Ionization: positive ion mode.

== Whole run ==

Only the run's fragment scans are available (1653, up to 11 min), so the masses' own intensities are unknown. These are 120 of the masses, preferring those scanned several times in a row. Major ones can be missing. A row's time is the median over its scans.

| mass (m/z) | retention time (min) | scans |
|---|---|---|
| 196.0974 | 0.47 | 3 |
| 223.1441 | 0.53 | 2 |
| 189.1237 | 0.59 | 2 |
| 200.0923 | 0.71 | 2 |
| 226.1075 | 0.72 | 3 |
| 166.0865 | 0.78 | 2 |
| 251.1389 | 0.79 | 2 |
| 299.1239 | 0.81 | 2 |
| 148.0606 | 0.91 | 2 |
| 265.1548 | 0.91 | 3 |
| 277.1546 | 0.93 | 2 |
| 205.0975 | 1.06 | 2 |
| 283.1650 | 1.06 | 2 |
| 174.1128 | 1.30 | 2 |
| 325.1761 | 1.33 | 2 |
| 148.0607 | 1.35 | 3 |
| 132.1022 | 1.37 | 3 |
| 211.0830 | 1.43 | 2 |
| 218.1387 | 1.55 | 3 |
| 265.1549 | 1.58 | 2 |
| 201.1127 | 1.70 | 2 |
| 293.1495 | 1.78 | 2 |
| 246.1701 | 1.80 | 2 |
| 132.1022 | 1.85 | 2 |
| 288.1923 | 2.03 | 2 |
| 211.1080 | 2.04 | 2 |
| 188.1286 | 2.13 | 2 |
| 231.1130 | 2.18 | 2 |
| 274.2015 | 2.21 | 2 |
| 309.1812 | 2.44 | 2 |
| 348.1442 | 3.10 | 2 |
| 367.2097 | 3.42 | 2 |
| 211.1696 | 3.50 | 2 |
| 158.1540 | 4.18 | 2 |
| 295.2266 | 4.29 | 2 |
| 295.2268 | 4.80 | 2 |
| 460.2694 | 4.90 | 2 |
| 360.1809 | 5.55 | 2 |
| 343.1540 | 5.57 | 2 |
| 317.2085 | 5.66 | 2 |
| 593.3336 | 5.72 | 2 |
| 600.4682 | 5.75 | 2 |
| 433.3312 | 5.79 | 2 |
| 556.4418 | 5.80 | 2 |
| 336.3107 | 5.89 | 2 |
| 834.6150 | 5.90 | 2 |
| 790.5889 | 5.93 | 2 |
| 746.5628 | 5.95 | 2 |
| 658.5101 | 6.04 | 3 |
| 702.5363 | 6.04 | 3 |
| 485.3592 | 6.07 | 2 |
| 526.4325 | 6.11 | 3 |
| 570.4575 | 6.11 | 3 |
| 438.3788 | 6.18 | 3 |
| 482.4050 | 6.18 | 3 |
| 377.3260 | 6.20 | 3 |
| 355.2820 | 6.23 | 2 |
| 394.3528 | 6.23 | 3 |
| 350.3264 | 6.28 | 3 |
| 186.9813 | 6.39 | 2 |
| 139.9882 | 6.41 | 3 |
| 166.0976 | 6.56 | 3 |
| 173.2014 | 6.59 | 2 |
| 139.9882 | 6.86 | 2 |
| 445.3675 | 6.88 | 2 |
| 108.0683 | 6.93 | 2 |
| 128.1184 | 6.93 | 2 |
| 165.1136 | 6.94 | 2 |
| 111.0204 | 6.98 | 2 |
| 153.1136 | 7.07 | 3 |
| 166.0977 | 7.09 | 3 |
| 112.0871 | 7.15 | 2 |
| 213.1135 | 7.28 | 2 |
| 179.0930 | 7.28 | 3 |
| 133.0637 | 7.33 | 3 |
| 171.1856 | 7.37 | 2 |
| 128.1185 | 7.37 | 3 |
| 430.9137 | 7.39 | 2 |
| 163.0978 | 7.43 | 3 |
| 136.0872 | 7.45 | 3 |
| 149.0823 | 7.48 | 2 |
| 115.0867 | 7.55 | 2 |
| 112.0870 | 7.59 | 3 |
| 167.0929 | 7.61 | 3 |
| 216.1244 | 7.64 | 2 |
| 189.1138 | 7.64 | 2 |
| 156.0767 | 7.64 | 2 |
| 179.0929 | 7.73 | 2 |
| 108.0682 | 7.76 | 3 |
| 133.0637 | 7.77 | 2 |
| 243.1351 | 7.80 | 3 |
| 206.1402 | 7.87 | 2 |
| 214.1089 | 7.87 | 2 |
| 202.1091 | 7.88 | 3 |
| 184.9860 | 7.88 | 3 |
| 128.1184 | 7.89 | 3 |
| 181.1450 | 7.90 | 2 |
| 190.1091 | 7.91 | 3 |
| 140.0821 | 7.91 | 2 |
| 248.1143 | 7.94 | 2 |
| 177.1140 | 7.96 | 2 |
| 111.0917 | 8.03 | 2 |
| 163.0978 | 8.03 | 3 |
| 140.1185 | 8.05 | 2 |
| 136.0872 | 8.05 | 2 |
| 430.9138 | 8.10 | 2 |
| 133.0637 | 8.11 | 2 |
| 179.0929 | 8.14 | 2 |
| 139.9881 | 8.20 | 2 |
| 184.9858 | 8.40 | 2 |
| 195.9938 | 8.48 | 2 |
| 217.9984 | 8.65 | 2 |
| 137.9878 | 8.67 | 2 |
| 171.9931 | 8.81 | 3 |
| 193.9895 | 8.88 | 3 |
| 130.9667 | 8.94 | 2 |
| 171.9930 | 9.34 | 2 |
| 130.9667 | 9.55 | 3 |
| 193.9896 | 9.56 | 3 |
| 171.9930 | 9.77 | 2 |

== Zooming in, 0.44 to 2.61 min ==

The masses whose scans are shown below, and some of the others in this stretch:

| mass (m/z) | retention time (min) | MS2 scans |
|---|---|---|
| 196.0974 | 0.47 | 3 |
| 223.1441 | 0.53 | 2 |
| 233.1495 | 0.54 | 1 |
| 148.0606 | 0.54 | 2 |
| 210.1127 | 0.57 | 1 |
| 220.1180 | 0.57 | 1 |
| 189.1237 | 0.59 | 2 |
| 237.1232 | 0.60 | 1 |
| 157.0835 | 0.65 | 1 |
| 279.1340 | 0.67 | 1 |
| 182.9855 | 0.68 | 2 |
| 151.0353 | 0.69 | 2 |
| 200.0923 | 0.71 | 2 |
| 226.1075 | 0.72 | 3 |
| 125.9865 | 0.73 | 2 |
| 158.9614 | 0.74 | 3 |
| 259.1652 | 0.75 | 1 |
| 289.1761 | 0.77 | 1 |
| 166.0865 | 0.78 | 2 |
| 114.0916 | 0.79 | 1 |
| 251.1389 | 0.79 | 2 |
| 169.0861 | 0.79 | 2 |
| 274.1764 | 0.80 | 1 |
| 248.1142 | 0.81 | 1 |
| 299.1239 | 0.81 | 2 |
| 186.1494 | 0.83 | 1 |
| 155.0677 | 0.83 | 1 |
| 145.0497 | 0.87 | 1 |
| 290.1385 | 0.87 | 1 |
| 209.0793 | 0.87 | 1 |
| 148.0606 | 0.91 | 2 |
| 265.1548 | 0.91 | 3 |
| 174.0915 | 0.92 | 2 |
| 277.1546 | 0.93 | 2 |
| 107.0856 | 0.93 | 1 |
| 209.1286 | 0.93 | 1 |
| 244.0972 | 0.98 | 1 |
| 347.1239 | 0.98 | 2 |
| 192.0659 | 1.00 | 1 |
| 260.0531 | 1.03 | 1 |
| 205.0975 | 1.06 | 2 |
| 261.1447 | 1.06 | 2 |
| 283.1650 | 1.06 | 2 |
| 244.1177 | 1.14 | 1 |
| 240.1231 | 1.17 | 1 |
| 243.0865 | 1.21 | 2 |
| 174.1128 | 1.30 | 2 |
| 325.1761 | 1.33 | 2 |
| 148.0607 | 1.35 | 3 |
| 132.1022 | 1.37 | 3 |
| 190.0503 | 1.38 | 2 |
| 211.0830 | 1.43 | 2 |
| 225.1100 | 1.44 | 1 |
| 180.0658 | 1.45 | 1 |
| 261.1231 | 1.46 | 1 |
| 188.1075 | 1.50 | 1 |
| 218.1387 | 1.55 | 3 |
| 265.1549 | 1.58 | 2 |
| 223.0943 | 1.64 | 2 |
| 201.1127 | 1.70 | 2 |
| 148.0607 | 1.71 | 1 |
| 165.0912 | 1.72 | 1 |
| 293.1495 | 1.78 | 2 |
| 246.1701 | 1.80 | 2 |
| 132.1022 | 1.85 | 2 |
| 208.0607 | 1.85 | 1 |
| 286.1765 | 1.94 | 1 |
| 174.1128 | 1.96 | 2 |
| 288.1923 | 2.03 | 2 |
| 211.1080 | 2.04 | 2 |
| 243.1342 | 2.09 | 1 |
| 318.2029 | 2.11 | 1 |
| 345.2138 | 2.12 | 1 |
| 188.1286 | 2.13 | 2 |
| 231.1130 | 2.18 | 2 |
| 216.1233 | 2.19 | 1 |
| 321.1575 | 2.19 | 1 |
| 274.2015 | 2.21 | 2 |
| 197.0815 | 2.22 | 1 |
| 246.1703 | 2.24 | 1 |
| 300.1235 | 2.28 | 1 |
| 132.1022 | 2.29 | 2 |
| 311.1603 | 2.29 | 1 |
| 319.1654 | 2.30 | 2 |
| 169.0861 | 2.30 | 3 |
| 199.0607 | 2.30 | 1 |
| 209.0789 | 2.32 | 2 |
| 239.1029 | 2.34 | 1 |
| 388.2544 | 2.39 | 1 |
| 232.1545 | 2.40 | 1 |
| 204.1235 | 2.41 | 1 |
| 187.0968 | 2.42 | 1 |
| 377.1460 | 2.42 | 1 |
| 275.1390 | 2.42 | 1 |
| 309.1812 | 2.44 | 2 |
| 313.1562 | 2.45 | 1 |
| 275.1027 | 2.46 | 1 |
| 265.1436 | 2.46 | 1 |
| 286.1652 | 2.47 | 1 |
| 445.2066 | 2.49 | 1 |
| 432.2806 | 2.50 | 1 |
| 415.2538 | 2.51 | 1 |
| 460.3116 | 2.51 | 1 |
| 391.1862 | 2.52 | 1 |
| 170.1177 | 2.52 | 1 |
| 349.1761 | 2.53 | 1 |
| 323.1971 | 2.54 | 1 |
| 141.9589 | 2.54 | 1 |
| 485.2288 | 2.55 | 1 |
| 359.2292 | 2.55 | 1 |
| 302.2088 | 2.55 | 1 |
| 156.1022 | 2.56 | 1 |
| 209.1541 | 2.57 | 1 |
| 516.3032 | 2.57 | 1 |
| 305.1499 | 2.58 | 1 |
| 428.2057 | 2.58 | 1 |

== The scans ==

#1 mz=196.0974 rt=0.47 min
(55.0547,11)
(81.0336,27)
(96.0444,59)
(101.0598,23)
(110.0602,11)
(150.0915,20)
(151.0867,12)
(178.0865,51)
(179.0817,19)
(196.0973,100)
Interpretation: Ion C10H14NO3+, likely [M+H]+ of C10H13NO3; structure open. Confidence 0.74.
Annotated peaks: 55.0547: C4H7+; 81.0336: C5H5O+; 96.0444: C5H6NO+; 101.0598: C5H9O2+ (loss of C5H5NO); 110.0602: C6H8NO+ (loss of C4H6O2); 150.0915: C9H12NO+ (loss of CH2O2); 178.0865: C10H12NO2+ (loss of H2O); 196.0973: precursor

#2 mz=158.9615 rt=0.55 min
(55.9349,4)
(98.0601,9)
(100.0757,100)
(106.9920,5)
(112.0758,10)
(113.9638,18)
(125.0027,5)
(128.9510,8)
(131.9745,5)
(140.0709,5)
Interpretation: Likely salt cluster ion. This scan alone may not settle the call. Confidence 0.94.

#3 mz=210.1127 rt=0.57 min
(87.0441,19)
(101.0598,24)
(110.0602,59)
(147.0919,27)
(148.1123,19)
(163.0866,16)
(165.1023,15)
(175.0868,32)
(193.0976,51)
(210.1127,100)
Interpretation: Ion C11H16NO3+, likely [M+H]+ of C11H15NO3; structure open. This scan alone may not settle the call. Confidence 0.73.
Annotated peaks: 87.0441: C4H7O2+; 101.0598: C5H9O2+; 110.0602: C6H8NO+; 148.1123: C10H14N+ (loss of CH2O3); 210.1127: precursor

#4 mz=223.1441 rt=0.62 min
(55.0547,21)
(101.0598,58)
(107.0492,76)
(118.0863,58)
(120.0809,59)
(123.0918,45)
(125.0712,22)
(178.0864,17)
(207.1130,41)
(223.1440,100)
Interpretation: Tentative composition C12H19N2O2+. Confidence 0.87.
Annotated peaks: 55.0547: C4H7+; 101.0598: C5H9O2+; 107.0492: C7H7O+; 118.0863: C5H12NO2+; 120.0809: C8H10N+; 123.0918: C7H11N2+; 125.0712: C6H9N2O+ (loss of C6H10O); 178.0864: C10H12NO2+ (loss of C2H7N); 207.1130: C11H15N2O2+ (loss of CH4); 223.1440: precursor

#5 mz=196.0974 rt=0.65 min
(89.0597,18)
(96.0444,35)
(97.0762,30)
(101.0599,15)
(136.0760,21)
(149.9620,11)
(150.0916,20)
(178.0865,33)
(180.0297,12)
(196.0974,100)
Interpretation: Tentative composition C10H14NO3+. Confidence 0.78.
Structure candidates for C10H13NO3 [M+H]+, most likely first: Tyrosine methyl ester, COC(=O)C(N)Cc1ccc(O)cc1 (0.27); not listed (0.73)
Annotated peaks: 89.0597: C4H9O2+; 96.0444: C5H6NO+; 101.0599: C5H9O2+ (loss of C5H5NO); 136.0760: C8H10NO+ (loss of C2H4O2); 150.0916: C9H12NO+ (loss of CH2O2); 178.0865: C10H12NO2+ (loss of H2O); 196.0974: precursor

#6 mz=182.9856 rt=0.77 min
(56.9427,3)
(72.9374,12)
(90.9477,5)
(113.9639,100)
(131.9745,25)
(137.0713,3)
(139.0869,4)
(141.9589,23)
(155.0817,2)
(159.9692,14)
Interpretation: Likely inorganic or metal-containing ion. Confidence 0.80.

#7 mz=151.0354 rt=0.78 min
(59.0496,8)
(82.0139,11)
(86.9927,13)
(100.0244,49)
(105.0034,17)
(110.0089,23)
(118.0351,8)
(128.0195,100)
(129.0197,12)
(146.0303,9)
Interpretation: Reads as magnesium adduct ion (MgC5H7N2O2+). Confidence 0.79.

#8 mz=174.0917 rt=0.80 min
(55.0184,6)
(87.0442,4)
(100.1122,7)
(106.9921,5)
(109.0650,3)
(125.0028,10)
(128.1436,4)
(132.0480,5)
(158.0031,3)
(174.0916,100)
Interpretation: Tentative composition C11H12NO+. This scan alone may not settle the call.

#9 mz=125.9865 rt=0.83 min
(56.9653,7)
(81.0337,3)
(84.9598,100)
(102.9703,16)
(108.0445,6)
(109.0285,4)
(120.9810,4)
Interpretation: Reads as calcium adduct ion (CaC3H4NO2+). Confidence 0.65.

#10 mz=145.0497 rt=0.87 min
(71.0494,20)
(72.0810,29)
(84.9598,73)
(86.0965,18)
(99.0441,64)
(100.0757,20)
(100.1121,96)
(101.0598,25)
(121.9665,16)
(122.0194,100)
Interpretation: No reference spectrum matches. No confident formula. Neutral losses: CO2 to 101.0598, CH2O2 to 99.0441, C2H2O3 to 71.0494. Small ions: 101.0598 C5H9O2+, 99.0441 C5H7O2+, 71.0494 C4H7O+.

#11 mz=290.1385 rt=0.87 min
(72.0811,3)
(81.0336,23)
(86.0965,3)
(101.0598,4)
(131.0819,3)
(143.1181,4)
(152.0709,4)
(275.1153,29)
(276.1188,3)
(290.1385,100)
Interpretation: Tentative composition C16H20NO4+. Confidence 0.81.
Annotated peaks: 72.0811: C4H10N+; 81.0336: C5H5O+; 86.0965: C5H12N+; 101.0598: C5H9O2+; 152.0709: C8H10NO2+; 275.1153: C15H17NO4+•; 290.1385: precursor

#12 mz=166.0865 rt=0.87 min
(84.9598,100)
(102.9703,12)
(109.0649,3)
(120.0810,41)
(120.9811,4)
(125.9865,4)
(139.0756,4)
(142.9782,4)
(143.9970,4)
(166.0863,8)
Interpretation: The ion is C9H12NO2+. May be an in-source fragment. Some main peaks are unassigned, so the spectrum may be mixed.

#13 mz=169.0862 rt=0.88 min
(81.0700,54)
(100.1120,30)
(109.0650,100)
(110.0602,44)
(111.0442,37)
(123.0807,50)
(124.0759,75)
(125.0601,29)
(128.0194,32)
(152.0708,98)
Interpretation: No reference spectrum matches. No confident formula. Neutral losses: CH2O2 to 123.0807, C2H4O2 to 109.0650. Small ions: 125.0601 C7H9O2+, 124.0759 C7H10NO+, 123.0807 C8H11O+, 111.0442 C6H7O2+, 110.0602 C6H8NO+, 109.0650 C7H9O+, 81.0700 C6H9+.

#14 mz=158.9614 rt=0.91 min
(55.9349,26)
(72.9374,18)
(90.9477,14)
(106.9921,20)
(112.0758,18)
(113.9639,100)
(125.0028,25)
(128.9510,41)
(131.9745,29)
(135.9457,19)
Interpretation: Likely salt cluster ion. Confidence 0.80.

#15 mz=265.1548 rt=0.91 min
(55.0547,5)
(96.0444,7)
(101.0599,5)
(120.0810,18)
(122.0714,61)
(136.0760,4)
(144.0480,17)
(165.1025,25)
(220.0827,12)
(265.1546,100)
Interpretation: Tentative composition C14H21N2O3+. This scan alone may not settle the call.

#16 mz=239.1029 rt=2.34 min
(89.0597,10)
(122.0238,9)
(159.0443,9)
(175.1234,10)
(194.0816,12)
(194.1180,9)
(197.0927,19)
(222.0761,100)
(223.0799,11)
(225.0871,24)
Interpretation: The ion is C11H15N2O4+. This scan alone may not settle the call. Confidence 0.96.
Annotated peaks: 89.0597: C4H9O2+; 122.0238: C6H4NO2+; 159.0443: C10H7O2+; 194.0816: C10H12NO3+ (loss of CH3NO); 197.0927: C9H13N2O3+ (loss of C2H2O); 222.0761: C11H12NO4+ (loss of NH3); 225.0871: C10H13N2O4+ (loss of CH2)

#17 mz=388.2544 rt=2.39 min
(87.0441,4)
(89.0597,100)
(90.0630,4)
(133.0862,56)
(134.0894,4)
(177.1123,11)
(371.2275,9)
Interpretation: [M+NH4]+ of C16H34O9: Octaethylene glycol, OCCOCCOCCOCCOCCOCCOCCOCCO. Confidence 0.91. Class: Organooxygen compounds.
Structure candidates for C16H34O9 [M+NH4]+, most likely first: Octaethylene glycol, OCCOCCOCCOCCOCCOCCOCCOCCO (0.91); not listed (0.09)
Annotated peaks: 89.0597: C4H9O2+ (*CCOCCO); 133.0862: C6H13O3+ (*CCOCCOCCO); 177.1123: C8H17O4+ (*CCOCCOCCOCCO); 371.2275: C16H35O9+ (loss of NH3)

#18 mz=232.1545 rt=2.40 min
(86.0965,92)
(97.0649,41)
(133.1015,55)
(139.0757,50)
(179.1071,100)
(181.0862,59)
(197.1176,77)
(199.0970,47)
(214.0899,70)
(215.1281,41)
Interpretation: The ion is C11H22NO4+. Confidence 0.98.
Annotated peaks: 97.0649: C6H9O+; 133.1015: C10H13+; 139.0757: C8H11O2+; 179.1071: C11H15O2+ (loss of 2 H2O + NH3); 197.1176: C11H17O3+ (loss of H2O + NH3); 215.1281: C11H19O4+ (loss of NH3)

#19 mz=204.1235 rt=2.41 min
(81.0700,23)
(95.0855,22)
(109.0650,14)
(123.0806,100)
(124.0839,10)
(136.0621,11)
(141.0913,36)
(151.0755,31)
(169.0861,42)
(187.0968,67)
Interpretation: Ion C9H18NO4+, likely [M+NH4]+ of C9H14O4; structure open. Confidence 0.96.
Annotated peaks: 81.0700: C6H9+; 95.0855: C7H11+; 109.0650: C7H9O+; 123.0806: C8H11O+; 141.0913: C8H13O2+ (loss of CH5NO2); 151.0755: C9H11O2+ (loss of 2 H2O + NH3); 169.0861: C9H13O3+ (loss of H2O + NH3); 187.0968: C9H15O4+ (loss of NH3)

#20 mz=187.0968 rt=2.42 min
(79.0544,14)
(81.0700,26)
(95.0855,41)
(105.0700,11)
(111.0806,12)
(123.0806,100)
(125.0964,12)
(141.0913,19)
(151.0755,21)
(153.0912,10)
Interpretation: Comes out with scan 19, and together they fit one molecule, C9H14O4, as [M+NH4]+ there and [M+H]+ here. That would make the ion C9H15O4+.
Annotated peaks: 79.0544: C6H7+; 81.0700: C6H9+; 95.0855: C7H11+ (loss of C2H4O4); 105.0700: C8H9+; 111.0806: C7H11O+ (loss of C2H4O3); 123.0806: C8H11O+ (loss of CH2O2 + H2O); 125.0964: C8H13O+ (loss of CH2O3); 141.0913: C8H13O2+ (loss of CH2O2); 151.0755: C9H11O2+ (loss of 2 H2O)

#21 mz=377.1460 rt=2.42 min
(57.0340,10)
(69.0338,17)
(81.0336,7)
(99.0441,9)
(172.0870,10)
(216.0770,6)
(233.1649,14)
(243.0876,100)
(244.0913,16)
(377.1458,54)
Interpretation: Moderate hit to Riboflavin, c12nc(=O)[nH]c(=O)c-1nc1cc(C)c(C)cc1n2CC(O)C(O)C(O)CO; C17H20N4O6 as [M+H]+. The formula is firmer than the structure.
Annotated peaks: 57.0340: C3H5O+; 69.0338: C4H5O+; 81.0336: C5H5O+; 99.0441: C5H7O2+; 172.0870: C10H10N3+; 216.0770: C11H10N3O2+; 243.0876: C12H11N4O2+; 377.1458: precursor

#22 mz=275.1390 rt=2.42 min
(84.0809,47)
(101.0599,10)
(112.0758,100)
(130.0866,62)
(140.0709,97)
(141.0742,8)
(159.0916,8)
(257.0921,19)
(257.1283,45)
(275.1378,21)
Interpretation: Ion C15H19N2O3+, likely [M+H]+ of C15H18N2O3; structure open. Confidence 0.92.
Structure candidates for C15H18N2O3 [M+H]+, most likely first: O=C(O)CCCCNCC(=O)c1c[nH]c2ccccc12 (in silico) (0.10); not listed (0.90)
Annotated peaks: 84.0809: C5H10N+; 101.0599: C5H9O2+; 112.0758: C6H10NO+; 130.0866: C6H12NO2+; 140.0709: C7H10NO2+; 159.0916: C10H11N2+; 257.1283: C15H17N2O2+ (loss of H2O); 275.1378: precursor

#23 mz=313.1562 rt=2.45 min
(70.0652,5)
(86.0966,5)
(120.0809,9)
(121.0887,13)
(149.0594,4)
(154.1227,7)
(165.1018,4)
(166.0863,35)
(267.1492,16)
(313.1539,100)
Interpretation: Ion C18H21N2O3+, likely [M+H]+ of C18H20N2O3; structure open. Confidence 0.95. Class: Carboxylic acids and derivatives.
Structure candidates for C18H20N2O3 [M+H]+, most likely first: Phe-Phe, NC(Cc1ccccc1)C(=O)NC(Cc1ccccc1)C(=O)O (0.25); not listed (0.75)
Annotated peaks: 70.0652: C4H8N+; 86.0966: C5H12N+; 120.0809: C8H10N+; 121.0887: C8H11N+•; 149.0594: C9H9O2+; 154.1227: C9H16NO+; 165.1018: C9H13N2O+; 166.0863: C9H12NO2+; 267.1492: C17H19N2O+ (loss of CH2O2); 313.1539: precursor

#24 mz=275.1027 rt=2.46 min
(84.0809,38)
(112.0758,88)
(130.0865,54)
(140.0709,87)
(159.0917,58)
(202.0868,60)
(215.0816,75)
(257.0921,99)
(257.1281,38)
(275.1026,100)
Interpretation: Ion C14H15N2O4+, likely [M+H]+ of C14H14N2O4; structure open. Confidence 0.91.
Annotated peaks: 84.0809: C5H10N+; 112.0758: C6H10NO+; 140.0709: C7H10NO2+; 159.0917: C10H11N2+; 202.0868: C12H12NO2+ (loss of C2H3NO2); 215.0816: C12H11N2O2+ (loss of C2H4O2); 257.0921: C14H13N2O3+ (loss of H2O); 275.1026: precursor

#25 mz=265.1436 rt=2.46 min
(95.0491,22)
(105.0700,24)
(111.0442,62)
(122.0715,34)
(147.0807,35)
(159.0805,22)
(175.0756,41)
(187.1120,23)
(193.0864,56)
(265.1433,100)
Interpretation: The ion is best explained as C15H21O4+.
Annotated peaks: 95.0491: C6H7O+; 105.0700: C8H9+; 111.0442: C6H7O2+; 147.0807: C10H11O+; 159.0805: C11H11O+; 175.0756: C11H11O2+ (loss of C4H10O2); 187.1120: C13H15O+ (loss of C2H6O3); 193.0864: C11H13O3+ (loss of C4H8O); 265.1433: precursor

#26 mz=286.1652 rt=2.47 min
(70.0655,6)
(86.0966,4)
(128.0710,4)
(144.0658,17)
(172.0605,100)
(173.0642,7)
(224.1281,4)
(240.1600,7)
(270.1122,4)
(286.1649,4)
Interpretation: Ion C14H24NO5+, likely [M+H]+ of C14H23NO5; structure open. Confidence 0.93.
Annotated peaks: 70.0655: C4H8N+; 144.0658: C6H10NO3+; 172.0605: C7H10NO4+; 240.1600: C13H22NO3+ (loss of CH2O2); 286.1649: precursor

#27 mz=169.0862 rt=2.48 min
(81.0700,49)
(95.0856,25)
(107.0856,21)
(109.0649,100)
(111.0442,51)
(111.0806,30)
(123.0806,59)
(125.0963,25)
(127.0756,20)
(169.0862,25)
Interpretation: Ion C9H13O3+, likely [M+H]+ of C9H12O3; structure open. Confidence 0.78.
Structure candidates for C9H12O3 [M+H]+, most likely first: 3-methyl-2-(3-oxobutyl)-2H-furan-5-one, CC(=O)CCC1OC(=O)C=C1C (0.13); 3,5-dimethyl-5-(2-oxopropyl)furan-2-one, CC(=O)CC1(C)C=C(C)C(=O)O1 (0.05); CC(=O)CCC1=C(C)COC1=O (in silico) (0.04); not listed (0.78)
Annotated peaks: 81.0700: C6H9+ (loss of C3H4O3); 95.0856: C7H11+ (loss of C2H2O3); 107.0856: C8H11+ (loss of CH2O3); 109.0649: C7H9O+ (loss of C2H4O2); 111.0442: C6H7O2+ (loss of C3H6O); 111.0806: C7H11O+ (loss of C2H2O2); 123.0806: C8H11O+ (loss of CH2O2); 125.0963: C8H13O+ (loss of CO2); 127.0756: C7H11O2+ (loss of C2H2O); 169.0862: precursor

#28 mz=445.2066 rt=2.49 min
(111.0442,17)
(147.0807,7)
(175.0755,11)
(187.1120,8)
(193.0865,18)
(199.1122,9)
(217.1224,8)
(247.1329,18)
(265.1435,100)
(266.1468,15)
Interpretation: Level 2: C21H32O10 | [M+H]+ | CC(C=CC1(O)C2(C)COC1(C)CC(OC1OC(CO)C(O)C(O)C1O)C2)=CC(=O)O Regioisomers cannot be ruled out by MS2.
Annotated peaks: 111.0442: C6H7O2+; 147.0807: C10H11O+; 175.0755: C11H11O2+; 187.1120: C13H15O+; 193.0865: C11H13O3+; 199.1122: C14H15O+; 217.1224: C14H17O2+; 247.1329: C15H19O3+; 265.1435: C15H21O4+

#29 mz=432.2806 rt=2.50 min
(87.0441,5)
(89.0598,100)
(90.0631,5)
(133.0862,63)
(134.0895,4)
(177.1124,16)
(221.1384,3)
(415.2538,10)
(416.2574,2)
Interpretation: Likely Nonaethylene glycol, OCCOCCOCCOCCOCCOCCOCCOCCOCCO (C18H38O10, [M+NH4]+). Confidence 0.88. Class: Organooxygen compounds.
Structure candidates for C18H38O10 [M+NH4]+, most likely first: Nonaethylene glycol, OCCOCCOCCOCCOCCOCCOCCOCCOCCO (0.88); not listed (0.12)
Annotated peaks: 87.0441: C4H7O2+; 89.0598: C4H9O2+ (*CCOCCO); 133.0862: C6H13O3+ (*CCOCCOCCO); 177.1124: C8H17O4+ (*CCOCCOCCOCCO); 415.2538: C18H39O10+ (loss of NH3)

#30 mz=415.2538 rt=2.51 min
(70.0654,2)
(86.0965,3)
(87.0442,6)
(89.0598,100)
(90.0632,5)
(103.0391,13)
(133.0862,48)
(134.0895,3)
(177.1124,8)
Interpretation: Comes out with scan 29, and together they fit one molecule, C18H38O10, as [M+NH4]+ there and [M+H]+ here. Formula C18H38O10, ion [M+H]+. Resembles Nonaethylene glycol (OCCOCCOCCOCCOCCOCCOCCOCCOCCO) but not peak for peak; possibly an isomer.
Annotated peaks: 87.0442: C4H7O2+; 89.0598: C4H9O2+; 133.0862: C6H13O3+; 177.1124: C8H17O4+

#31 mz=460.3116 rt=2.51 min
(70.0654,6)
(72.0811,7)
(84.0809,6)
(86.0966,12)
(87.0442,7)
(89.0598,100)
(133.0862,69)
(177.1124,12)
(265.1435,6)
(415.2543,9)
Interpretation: Ion C20H46NO10+, likely [M+NH4]+ of C20H42O10; structure open. Confidence 0.80. Class: Organooxygen compounds.
Annotated peaks: 87.0442: C4H7O2+; 89.0598: C4H9O2+; 133.0862: C6H13O3+; 177.1124: C8H17O4+; 415.2543: C18H39O10+ (loss of C2H7N)

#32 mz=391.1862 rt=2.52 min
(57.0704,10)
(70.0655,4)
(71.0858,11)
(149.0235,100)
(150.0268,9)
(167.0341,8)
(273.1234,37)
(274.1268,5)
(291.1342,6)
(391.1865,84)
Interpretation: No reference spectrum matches. Tentative formulas, best first: C20H27N2O6+ 0.74. If C20H27N2O6+: fragments: 291.1342 C15H19N2O4+, 273.1234 C15H17N2O3+, 167.0341 C8H7O4+, 149.0235 C8H5O3+, 71.0858 C5H11+, 70.0655 C4H8N+, 57.0704 C4H9+.

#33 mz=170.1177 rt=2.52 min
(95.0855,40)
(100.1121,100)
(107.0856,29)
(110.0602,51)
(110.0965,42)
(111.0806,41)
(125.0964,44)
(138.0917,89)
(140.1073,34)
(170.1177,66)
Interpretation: The ion is C9H16NO2+. Confidence 1.00.
Annotated peaks: 95.0855: C7H11+ (loss of C2H5NO2); 100.1121: C6H14N+ (loss of C3H2O2); 107.0856: C8H11+ (loss of CH5NO2); 110.0602: C6H8NO+ (loss of C3H8O); 110.0965: C7H12N+ (loss of C2H4O2); 111.0806: C7H11O+ (loss of C2H5NO); 125.0964: C8H13O+ (loss of CH3NO); 138.0917: C8H12NO+ (loss of CH4O); 140.1073: C8H14NO+ (loss of CH2O); 170.1177: precursor

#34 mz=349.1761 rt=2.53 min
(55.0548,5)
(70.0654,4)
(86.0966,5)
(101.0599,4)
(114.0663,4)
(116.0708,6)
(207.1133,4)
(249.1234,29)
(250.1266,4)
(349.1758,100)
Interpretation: Tentative composition C18H25N2O5+. This scan alone may not settle the call. Confidence 0.78.
Annotated peaks: 55.0548: C4H7+; 70.0654: C4H8N+; 86.0966: C5H12N+; 101.0599: C5H9O2+; 116.0708: C5H10NO2+; 207.1133: C11H15N2O2+; 249.1234: C13H17N2O3+; 349.1758: precursor

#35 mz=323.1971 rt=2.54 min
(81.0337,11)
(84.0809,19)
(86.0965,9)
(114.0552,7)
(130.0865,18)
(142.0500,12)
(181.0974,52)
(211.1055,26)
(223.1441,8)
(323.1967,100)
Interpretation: Tentative composition C17H27N2O4+. Confidence 0.60.
Annotated peaks: 81.0337: C5H5O+; 84.0809: C5H10N+; 86.0965: C5H12N+; 114.0552: C5H8NO2+; 130.0865: C6H12NO2+; 142.0500: C6H8NO3+; 181.0974: C9H13N2O2+; 223.1441: C12H19N2O2+; 323.1967: precursor

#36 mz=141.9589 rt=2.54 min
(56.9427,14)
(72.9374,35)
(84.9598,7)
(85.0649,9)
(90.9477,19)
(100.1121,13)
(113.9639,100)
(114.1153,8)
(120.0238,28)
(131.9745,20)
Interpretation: Likely inorganic or metal-containing ion. Confidence 0.80.

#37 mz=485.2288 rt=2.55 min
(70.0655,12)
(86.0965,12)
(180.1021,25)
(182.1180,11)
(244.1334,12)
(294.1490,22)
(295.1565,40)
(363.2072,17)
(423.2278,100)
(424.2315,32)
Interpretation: Tentative composition C26H33N2O7+. Confidence 0.50.
Annotated peaks: 70.0655: C4H8N+; 86.0965: C5H12N+; 180.1021: C10H14NO2+; 182.1180: C10H16NO2+; 244.1334: C15H18NO2+; 294.1490: C19H20NO2+; 295.1565: C19H21NO2+•; 363.2072: C23H27N2O2+; 423.2278: C25H31N2O4+ (loss of CH2O3)

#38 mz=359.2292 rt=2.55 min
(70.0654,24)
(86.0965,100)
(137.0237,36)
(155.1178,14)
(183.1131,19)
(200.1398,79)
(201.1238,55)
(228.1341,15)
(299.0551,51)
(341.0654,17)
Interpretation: Tentatively Leu-Asn-Ile, CCC(C)C(NC(=O)C(CC(N)=O)NC(=O)C(N)CC(C)C)C(=O)O or a related isomer (C16H30N4O5, [M+H]+). Confidence 0.51. Class: Polypeptides.
Annotated peaks: 70.0654: C4H8N+; 86.0965: C5H12N+; 137.0237: C7H5O3+; 155.1178: C8H15N2O+; 183.1131: C9H15N2O2+; 200.1398: C9H18N3O2+; 201.1238: C9H17N2O3+; 228.1341: C10H18N3O3+

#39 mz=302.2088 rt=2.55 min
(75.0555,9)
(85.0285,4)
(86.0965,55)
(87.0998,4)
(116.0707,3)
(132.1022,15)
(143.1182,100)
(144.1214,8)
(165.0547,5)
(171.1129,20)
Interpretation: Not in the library, but it fragments like ValylIsoleucine (CCC(C)C(NC(=O)C(N)C(C)C)C(=O)O) offset by +71.0371 = +C3H5NO. 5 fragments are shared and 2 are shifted. That gives C14H27N3O4 ([M+H]+). The link is tentative.
Annotated peaks: 86.0965: C5H12N+; 116.0707: C5H10NO2+; 132.1022: C6H14NO2+; 143.1182: C7H15N2O+

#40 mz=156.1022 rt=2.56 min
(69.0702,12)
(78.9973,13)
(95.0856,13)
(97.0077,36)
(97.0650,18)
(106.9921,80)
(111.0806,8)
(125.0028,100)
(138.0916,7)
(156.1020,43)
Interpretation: The ion is C8H14NO2+. Some main peaks are unassigned, so the spectrum may be mixed.

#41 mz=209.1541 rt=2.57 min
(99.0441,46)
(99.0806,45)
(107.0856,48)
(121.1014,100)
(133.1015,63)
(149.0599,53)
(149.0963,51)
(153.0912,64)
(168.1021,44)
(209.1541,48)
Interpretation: Ion C13H21O2+, likely [M+H]+ of C13H20O2; structure open. Confidence 0.95.
Annotated peaks: 99.0441: C5H7O2+; 99.0806: C6H11O+; 107.0856: C8H11+; 121.1014: C9H13+ (loss of C4H8O2); 133.1015: C10H13+ (loss of C3H8O2); 149.0963: C10H13O+ (loss of C3H8O); 153.0912: C9H13O2+ (loss of C4H8); 209.1541: precursor

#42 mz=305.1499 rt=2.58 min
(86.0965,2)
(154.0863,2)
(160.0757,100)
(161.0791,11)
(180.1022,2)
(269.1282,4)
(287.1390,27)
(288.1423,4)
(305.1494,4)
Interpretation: Ion C16H21N2O4+, likely [M+H]+ of C16H20N2O4; structure open. Confidence 1.00. Class: Indoles and derivatives.
Structure candidates for C16H20N2O4 [M+H]+, most likely first: O=C(O)CCCCC(=O)NCCc1c[nH]c2ccc(O)cc12 (in silico) (0.20); not listed (0.80)
Annotated peaks: 160.0757: C10H10NO+; 287.1390: C16H19N2O3+ (loss of H2O); 305.1494: precursor

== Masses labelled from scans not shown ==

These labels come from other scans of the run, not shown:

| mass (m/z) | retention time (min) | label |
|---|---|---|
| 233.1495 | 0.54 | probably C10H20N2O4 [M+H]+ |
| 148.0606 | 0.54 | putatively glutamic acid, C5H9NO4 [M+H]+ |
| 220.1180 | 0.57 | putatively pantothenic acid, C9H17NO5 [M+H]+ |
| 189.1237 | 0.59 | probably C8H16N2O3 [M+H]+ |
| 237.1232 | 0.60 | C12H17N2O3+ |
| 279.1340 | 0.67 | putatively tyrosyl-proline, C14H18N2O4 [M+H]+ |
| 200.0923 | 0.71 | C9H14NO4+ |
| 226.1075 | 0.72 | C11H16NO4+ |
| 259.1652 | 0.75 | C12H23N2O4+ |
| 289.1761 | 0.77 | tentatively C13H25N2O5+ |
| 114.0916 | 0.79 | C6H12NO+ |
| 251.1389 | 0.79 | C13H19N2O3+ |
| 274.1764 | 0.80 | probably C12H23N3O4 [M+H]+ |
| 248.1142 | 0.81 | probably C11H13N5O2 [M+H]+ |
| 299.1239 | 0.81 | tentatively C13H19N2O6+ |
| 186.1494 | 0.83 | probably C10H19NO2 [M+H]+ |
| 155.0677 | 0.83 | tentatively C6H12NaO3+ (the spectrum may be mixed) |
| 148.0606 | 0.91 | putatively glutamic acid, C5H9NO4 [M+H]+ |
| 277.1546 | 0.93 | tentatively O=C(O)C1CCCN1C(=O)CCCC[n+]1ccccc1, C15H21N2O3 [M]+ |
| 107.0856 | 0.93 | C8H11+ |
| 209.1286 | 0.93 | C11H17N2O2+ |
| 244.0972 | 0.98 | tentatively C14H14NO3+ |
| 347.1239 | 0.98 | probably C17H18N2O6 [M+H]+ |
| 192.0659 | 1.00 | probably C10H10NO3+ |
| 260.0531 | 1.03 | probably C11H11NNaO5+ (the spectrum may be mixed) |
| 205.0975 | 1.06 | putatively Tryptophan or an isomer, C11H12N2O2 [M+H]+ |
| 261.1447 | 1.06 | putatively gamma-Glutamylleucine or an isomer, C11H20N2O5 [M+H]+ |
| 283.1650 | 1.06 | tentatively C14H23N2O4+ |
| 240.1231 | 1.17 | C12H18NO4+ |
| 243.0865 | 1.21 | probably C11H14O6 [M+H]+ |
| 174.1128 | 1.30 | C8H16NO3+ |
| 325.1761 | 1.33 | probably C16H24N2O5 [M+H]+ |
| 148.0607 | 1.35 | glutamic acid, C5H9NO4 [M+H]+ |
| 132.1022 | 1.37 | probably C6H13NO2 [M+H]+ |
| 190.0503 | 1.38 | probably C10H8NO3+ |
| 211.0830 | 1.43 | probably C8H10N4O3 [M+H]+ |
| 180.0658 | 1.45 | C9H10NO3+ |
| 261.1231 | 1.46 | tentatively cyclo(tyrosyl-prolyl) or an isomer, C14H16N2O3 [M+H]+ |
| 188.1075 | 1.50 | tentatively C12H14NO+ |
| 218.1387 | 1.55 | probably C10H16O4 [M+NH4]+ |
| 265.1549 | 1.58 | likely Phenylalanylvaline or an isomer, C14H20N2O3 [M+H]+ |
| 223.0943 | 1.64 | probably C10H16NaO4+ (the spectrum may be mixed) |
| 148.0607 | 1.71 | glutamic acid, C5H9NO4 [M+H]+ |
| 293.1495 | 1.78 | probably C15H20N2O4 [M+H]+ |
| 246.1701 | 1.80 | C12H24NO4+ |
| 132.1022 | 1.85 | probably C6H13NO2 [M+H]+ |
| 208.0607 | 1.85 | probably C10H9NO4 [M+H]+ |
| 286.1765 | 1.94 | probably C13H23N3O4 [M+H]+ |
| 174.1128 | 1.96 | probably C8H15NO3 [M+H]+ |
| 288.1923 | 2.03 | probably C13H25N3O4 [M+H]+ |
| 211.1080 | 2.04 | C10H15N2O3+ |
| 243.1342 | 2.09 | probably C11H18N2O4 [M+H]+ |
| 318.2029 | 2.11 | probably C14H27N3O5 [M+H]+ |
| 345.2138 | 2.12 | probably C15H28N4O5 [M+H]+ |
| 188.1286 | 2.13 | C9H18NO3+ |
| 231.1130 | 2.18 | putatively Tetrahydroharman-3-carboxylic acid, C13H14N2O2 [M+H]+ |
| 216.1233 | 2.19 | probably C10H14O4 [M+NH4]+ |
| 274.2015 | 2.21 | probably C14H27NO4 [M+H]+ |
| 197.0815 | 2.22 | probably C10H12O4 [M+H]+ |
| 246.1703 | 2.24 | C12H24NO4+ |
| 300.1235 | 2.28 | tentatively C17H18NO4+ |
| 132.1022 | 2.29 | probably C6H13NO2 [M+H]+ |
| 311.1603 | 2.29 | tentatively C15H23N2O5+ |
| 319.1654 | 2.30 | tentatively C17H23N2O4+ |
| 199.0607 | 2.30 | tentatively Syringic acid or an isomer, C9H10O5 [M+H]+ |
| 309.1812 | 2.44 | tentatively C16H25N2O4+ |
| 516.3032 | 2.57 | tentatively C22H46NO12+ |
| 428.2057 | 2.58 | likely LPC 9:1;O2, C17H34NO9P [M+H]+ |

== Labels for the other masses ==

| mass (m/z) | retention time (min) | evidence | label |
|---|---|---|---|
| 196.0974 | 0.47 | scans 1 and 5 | probably C10H13NO3 [M+H]+ |
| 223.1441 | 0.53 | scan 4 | tentatively C12H19N2O2+ |
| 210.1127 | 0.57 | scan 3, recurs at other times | probably C11H15NO3 [M+H]+ (perhaps background, or a peak's tail) |
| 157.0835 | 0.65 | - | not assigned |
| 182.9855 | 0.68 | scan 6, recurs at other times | probably an inorganic or metal-containing ion (perhaps background, or a peak's tail) |
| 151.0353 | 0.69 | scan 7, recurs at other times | probably a magnesium adduct ion (perhaps background, or a peak's tail) |
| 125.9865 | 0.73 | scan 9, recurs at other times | probably a calcium adduct ion (perhaps background, or a peak's tail) |
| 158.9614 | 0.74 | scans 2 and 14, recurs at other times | probably a salt cluster ion (perhaps background, or a peak's tail) |
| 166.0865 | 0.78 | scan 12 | probably C9H12NO2+ (the spectrum may be mixed) |
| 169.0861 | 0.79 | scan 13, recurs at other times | not assigned (perhaps background, or a peak's tail) |
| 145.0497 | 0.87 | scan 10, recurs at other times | not assigned (perhaps background, or a peak's tail) |
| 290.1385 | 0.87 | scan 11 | tentatively C16H20NO4+ |
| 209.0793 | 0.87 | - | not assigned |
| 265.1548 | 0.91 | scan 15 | tentatively C14H21N2O3+ |
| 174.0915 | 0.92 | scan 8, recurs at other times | tentatively C11H12NO+ (perhaps background, or a peak's tail) |
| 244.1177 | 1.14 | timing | probably [M+H-NH3]+ of the molecule that gives 261.1447 (putatively gamma-Glutamylleucine or an isomer) |
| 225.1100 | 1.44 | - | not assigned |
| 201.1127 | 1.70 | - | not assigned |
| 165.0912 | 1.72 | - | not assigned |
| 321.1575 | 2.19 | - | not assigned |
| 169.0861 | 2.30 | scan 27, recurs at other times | probably C9H12O3 [M+H]+ (perhaps background, or a peak's tail) |
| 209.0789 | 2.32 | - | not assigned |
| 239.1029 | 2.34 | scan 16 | probably C11H15N2O4+ |
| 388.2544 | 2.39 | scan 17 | Octaethylene glycol, C16H34O9 [M+NH4]+, usually a lab contaminant |
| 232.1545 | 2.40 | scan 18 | C11H22NO4+ |
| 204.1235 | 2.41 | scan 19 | probably C9H14O4 [M+NH4]+ |
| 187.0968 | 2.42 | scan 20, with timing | probably [M+H]+ of the molecule that gives 204.1235 (C9H14O4) |
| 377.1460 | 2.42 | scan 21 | tentatively Riboflavin or an isomer, C17H20N4O6 [M+H]+ |
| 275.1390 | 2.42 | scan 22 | probably C15H18N2O3 [M+H]+ |
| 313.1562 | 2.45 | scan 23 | probably C18H20N2O3 [M+H]+ |
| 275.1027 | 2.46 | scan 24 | probably C14H14N2O4 [M+H]+ |
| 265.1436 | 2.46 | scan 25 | C15H21O4+ |
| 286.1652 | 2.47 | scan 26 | probably C14H23NO5 [M+H]+ |
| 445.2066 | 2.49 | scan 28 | putatively CC(C=CC1(O)C2(C)COC1(C)CC(OC1OC(CO)C(O)C(O)C1O)C2)=CC(=O)O or an isomer, C21H32O10 [M+H]+ |
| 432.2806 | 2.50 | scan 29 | likely Nonaethylene glycol, C18H38O10 [M+NH4]+, usually a lab contaminant |
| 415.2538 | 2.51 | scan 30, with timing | probably [M+H]+ of the molecule that gives 432.2806 (likely Nonaethylene glycol), usually a lab contaminant |
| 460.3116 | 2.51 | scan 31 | probably C20H42O10 [M+NH4]+, in a PEG-type series, so probably a contaminant |
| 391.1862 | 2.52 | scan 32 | not assigned |
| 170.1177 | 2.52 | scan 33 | C9H16NO2+ |
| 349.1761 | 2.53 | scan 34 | tentatively C18H25N2O5+ |
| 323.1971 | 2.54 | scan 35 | tentatively C17H27N2O4+ |
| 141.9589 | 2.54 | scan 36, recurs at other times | probably an inorganic or metal-containing ion (perhaps background, or a peak's tail) |
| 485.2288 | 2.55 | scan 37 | tentatively C26H33N2O7+ |
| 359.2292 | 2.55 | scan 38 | tentatively Leu-Asn-Ile or an isomer, C16H30N4O5 [M+H]+ |
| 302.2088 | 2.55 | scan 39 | probably C14H27N3O4 [M+H]+ |
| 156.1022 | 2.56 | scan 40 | probably C8H14NO2+ (the spectrum may be mixed) |
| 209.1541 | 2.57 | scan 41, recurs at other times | probably C13H20O2 [M+H]+ (perhaps background, or a peak's tail) |
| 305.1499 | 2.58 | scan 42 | probably C16H20N2O4 [M+H]+ |

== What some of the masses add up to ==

- At 1.06 min, 2 masses probably come from one molecule, putatively gamma-Glutamylleucine or an isomer (C11H20N2O5): 261.1447 [M+H]+ and 244.1177 [M+H-NH3]+.
- At 2.41 min, 2 masses probably come from one molecule, C9H14O4: 204.1235 [M+NH4]+ and 187.0968 [M+H]+.
- At 2.50 min, 2 masses probably come from one molecule, likely Nonaethylene glycol (C18H38O10), usually a lab contaminant: 432.2806 [M+NH4]+ and 415.2538 [M+H]+.